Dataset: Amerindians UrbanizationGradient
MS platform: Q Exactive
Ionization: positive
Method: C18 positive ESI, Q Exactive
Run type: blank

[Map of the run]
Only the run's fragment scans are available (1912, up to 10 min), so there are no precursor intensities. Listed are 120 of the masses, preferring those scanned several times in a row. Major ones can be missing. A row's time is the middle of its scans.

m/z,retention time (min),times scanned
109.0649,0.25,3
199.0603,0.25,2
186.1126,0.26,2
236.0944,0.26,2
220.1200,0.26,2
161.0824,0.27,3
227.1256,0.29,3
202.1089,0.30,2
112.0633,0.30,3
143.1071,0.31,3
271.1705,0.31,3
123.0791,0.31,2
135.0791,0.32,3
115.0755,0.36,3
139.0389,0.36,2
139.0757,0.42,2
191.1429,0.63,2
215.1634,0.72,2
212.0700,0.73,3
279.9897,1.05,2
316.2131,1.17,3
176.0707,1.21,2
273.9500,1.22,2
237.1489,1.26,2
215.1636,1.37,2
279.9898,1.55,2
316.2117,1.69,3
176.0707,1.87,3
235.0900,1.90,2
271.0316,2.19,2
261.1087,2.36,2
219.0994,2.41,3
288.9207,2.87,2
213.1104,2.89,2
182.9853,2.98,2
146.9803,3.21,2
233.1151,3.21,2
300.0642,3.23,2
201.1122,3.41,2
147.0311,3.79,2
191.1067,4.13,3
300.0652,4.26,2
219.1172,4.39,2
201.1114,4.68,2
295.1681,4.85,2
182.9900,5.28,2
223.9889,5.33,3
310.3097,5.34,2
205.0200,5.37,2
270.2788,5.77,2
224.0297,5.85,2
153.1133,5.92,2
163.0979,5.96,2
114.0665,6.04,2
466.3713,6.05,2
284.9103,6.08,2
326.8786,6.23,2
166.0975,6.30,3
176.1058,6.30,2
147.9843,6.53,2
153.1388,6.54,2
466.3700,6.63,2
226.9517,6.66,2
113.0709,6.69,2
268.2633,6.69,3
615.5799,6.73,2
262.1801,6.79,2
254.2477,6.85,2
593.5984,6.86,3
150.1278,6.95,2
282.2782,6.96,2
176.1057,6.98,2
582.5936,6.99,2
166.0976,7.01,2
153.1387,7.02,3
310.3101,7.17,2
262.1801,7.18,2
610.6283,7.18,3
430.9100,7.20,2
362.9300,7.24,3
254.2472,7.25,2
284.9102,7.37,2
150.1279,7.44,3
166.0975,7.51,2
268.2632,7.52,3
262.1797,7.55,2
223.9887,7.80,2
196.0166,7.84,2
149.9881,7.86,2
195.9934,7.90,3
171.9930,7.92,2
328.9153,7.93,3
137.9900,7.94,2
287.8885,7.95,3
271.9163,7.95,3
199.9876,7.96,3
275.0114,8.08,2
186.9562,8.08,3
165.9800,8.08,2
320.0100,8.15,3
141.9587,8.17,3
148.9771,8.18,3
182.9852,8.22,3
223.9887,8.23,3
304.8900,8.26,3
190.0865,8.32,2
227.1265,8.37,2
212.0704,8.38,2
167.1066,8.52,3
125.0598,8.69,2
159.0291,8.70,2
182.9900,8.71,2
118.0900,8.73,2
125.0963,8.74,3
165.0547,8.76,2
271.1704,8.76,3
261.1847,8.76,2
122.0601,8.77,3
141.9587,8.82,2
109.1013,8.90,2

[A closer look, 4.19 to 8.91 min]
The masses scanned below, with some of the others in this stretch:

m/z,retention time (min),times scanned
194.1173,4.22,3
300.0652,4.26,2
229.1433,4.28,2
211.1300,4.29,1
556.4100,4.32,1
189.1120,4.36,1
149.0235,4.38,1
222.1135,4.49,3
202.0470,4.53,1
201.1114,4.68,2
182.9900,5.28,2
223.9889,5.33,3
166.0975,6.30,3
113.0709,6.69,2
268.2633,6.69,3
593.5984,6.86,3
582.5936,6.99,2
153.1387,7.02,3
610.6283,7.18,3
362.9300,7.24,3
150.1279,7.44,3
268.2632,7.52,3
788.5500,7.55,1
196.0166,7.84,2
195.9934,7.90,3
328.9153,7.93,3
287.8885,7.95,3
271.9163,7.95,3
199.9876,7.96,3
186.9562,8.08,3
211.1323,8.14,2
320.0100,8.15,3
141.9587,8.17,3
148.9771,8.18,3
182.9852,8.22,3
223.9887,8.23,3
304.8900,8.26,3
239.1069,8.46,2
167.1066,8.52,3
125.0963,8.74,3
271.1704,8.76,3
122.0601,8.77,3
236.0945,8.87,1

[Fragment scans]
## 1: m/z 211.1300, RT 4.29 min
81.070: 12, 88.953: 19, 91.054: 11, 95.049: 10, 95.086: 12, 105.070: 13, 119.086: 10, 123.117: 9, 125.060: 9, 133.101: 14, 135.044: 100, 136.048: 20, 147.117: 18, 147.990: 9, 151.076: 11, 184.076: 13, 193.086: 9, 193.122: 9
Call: No annotation.

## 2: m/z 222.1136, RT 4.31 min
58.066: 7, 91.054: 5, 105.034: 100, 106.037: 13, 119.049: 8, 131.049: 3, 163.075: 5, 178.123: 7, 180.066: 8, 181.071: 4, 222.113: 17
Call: Tentative composition C12H16NO3+. A better scan would help confirm this. Estimated probability 0.74.
Possible structures for C12H16NO3 [M]+ (probability): C[N+](C)(C)CC(=O)c1ccc(C(=O)O)cc1 (in silico) 0.07; C[N+](C)(C)C(C(=O)O)C(=O)c1ccccc1 (in silico) 0.06; none of these 0.87
Peak assignments: 58.066 = C3H8N+; 91.054 = C7H7+; 105.034 = C7H5O+; 119.049 = C8H7O+; 163.075 = C10H11O2+; 178.123 = C11H16NO+; 180.066 = C9H10NO3+; 222.113 = C12H16NO3+ precursor

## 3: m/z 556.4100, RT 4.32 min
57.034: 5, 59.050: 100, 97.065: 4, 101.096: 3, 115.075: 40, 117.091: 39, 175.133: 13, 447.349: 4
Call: Low-mass fragments fit 117.091 C6H13O2+, 115.075 C6H11O2+, 59.050 C3H7O+, 57.034 C3H5O+. Formula candidates: C33H54N3O4+ 0.17.

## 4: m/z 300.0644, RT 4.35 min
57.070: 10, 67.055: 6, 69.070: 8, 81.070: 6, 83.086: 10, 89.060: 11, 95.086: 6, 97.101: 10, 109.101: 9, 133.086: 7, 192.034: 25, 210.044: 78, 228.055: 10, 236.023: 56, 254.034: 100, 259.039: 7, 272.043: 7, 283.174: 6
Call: Low-mass fragments fit 109.101 C8H13+, 97.101 C7H13+, 95.086 C7H11+, 89.060 C4H9O2+, 83.086 C6H11+, 81.070 C6H9+, 69.070 C5H9+, 67.055 C5H7+, 57.070 C4H9+. Formula candidates: C12H15NO6P+ 0.09.

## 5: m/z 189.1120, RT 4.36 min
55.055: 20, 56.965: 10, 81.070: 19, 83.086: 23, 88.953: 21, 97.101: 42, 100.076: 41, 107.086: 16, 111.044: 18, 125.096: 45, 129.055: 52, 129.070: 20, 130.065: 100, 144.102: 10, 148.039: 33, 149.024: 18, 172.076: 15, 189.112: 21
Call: C9H17O4+; most likely C9H16O4 as [M+H]+. No structure assigned. Some main peaks are unassigned, so the spectrum may be mixed.

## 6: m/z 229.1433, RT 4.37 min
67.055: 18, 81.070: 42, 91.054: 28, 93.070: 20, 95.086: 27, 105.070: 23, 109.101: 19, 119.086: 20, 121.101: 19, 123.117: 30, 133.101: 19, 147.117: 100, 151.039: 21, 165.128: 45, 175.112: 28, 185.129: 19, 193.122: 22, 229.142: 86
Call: Neutral losses: 2 H2O to 193.122, 3 H2O to 175.112, CH2O2 + H2O to 165.128. Low-mass fragments fit 165.128 C11H17O+, 123.117 C9H15+, 121.101 C9H13+, 109.101 C8H13+, 95.086 C7H11+, 93.070 C7H9+, 81.070 C6H9+, 67.055 C5H7+.

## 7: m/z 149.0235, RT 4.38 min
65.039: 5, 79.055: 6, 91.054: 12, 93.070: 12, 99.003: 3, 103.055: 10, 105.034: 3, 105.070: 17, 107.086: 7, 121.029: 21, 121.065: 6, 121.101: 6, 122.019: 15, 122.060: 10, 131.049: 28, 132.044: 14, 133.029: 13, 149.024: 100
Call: The ion is C8H5O3+.

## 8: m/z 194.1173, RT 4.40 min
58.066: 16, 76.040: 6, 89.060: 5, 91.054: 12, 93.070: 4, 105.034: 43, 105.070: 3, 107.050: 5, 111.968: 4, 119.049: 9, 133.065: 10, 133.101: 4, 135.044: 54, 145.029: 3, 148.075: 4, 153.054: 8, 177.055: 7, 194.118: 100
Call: Tentative composition C11H16NO2+. Estimated probability 0.57.
Peak assignments: 58.066 = C3H8N+; 76.040 = C2H6NO2+; 91.054 = C7H7+; 93.070 = C7H9+; 105.034 = C7H5O+; 105.070 = C8H9+; 107.050 = C7H7O+; 119.049 = C8H7O+; 133.065 = C9H9O+; 133.101 = C10H13+; 135.044 = C8H7O2+; 148.075 = C9H10NO+; 194.118 = C11H16NO2+ precursor

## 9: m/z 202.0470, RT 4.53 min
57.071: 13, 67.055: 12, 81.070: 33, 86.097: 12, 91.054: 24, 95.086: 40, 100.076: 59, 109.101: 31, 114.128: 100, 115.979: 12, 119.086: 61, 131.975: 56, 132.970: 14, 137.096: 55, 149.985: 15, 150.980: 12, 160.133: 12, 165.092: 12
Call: Low-mass fragments fit 91.054 C7H7+, 67.055 C5H7+.

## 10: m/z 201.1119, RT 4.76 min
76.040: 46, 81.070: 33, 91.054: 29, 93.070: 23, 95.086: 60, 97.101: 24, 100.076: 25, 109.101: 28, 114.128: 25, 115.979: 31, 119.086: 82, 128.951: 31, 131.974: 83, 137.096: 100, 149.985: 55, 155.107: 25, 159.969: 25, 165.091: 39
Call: C10H17O4+; most likely C10H16O4 as [M+H]+. No structure assigned. Estimated probability 0.77.
Peak assignments: 81.070 = C6H9+; 91.054 = C7H7+; 93.070 = C7H9+; 95.086 = C7H11+; 97.101 = C7H13+; 109.101 = C8H13+; 119.086 = C9H11+; 137.096 = C9H13O+; 155.107 = C9H15O2+; 165.091 = C10H13O2+

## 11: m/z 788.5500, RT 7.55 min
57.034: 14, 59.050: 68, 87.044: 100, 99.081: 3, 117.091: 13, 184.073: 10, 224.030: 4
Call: Low-mass fragments fit 117.091 C6H13O2+, 87.044 C4H7O2+, 59.050 C3H7O+, 57.034 C3H5O+.

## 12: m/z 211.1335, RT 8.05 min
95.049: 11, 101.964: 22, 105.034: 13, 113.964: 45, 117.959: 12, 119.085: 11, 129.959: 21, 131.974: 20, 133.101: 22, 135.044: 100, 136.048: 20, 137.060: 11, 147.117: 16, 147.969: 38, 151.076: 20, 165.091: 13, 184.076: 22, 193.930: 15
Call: C12H19O3+; most likely C12H18O3 as [M+H]+. No structure assigned. Some main peaks are unassigned, so the spectrum may be mixed.

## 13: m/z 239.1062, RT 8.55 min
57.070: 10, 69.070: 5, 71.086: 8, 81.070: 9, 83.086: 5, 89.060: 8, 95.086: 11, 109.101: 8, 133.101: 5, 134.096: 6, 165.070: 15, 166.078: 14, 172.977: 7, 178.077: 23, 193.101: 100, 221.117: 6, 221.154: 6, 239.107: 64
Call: C16H15O2+; most likely C16H14O2 as [M+H]+. No structure assigned. Estimated probability 0.75.
Possible structures (probability): Cicloprofen, CC(C(=O)O)c1ccc2c(c1)Cc1ccccc1-2 as [M+H]+ 0.13; 2-[4-[hydroxy(phenyl)methyl]phenyl]propanoic acid, CC(C(=O)O)c1ccc(C(O)c2ccccc2)cc1 as [M+H-H2O]+ 0.05; none of these 0.82
Peak assignments: 57.070 = C4H9+; 69.070 = C5H9+; 81.070 = C6H9+; 165.070 = C13H9+; 166.078 = C13H10+•; 178.077 = C14H10+•; 193.101 = C15H13+; 239.107 = C16H15O2+ precursor

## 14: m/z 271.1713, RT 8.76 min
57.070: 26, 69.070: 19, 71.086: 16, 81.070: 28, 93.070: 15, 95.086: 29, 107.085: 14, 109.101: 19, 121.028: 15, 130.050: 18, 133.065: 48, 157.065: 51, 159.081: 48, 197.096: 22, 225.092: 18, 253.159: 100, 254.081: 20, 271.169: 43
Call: Low-mass fragments fit 109.101 C8H13+, 107.085 C8H11+, 95.086 C7H11+, 93.070 C7H9+, 81.070 C6H9+, 71.086 C5H11+, 69.070 C5H9+, 57.070 C4H9+.

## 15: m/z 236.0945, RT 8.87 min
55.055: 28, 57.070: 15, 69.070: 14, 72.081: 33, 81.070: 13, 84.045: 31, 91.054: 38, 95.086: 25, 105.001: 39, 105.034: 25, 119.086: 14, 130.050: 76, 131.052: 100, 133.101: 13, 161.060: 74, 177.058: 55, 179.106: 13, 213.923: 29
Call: Low-mass fragments fit 133.101 C10H13+, 130.050 C5H8NO3+, 119.086 C9H11+, 95.086 C7H11+, 91.054 C7H7+, 84.045 C4H6NO+, 81.070 C6H9+, 72.081 C4H10N+, 69.070 C5H9+, 57.070 C4H9+, 55.055 C4H7+.

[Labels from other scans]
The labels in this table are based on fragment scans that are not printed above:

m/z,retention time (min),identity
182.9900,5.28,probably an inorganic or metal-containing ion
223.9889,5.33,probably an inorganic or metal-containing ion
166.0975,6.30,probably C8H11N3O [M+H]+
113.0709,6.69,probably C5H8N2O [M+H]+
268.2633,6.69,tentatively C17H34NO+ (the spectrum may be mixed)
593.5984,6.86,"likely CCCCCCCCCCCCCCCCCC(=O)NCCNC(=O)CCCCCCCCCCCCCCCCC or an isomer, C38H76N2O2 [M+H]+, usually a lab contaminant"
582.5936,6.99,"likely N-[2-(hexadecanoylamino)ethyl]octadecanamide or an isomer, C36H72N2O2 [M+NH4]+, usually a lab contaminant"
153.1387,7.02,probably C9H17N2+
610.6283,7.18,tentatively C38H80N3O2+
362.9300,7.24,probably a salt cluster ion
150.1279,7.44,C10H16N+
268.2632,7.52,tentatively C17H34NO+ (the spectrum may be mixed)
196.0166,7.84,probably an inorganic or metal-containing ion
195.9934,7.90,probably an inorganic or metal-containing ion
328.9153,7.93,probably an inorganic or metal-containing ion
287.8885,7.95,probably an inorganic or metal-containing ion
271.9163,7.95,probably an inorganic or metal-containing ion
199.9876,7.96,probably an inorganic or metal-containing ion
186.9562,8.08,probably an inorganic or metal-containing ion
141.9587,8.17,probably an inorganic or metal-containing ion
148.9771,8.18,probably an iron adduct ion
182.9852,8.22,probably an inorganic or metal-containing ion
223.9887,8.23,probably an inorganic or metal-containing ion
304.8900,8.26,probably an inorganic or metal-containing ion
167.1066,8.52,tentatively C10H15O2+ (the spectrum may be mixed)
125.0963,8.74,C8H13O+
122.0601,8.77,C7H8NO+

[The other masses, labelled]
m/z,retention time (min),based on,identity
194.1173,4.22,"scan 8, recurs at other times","tentatively C11H16NO2+ (perhaps background, or a peak's tail)"
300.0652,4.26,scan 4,unassigned
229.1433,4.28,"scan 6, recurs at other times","unassigned (perhaps background, or a peak's tail)"
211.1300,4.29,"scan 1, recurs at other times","unassigned (perhaps background, or a peak's tail)"
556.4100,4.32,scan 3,unassigned
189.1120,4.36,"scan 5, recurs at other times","probably C9H16O4 [M+H]+ (the spectrum may be mixed) (perhaps background, or a peak's tail)"
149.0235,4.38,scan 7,probably C8H5O3+
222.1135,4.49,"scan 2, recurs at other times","tentatively C12H16NO3+ (perhaps background, or a peak's tail)"
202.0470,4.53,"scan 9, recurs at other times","unassigned (perhaps background, or a peak's tail)"
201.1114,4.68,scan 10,probably C10H16O4 [M+H]+
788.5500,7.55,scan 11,unassigned
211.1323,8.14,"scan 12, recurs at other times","probably C12H18O3 [M+H]+ (the spectrum may be mixed) (perhaps background, or a peak's tail)"
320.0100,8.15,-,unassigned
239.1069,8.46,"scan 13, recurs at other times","probably C16H14O2 [M+H]+ (perhaps background, or a peak's tail)"
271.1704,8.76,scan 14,unassigned
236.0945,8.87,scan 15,unassigned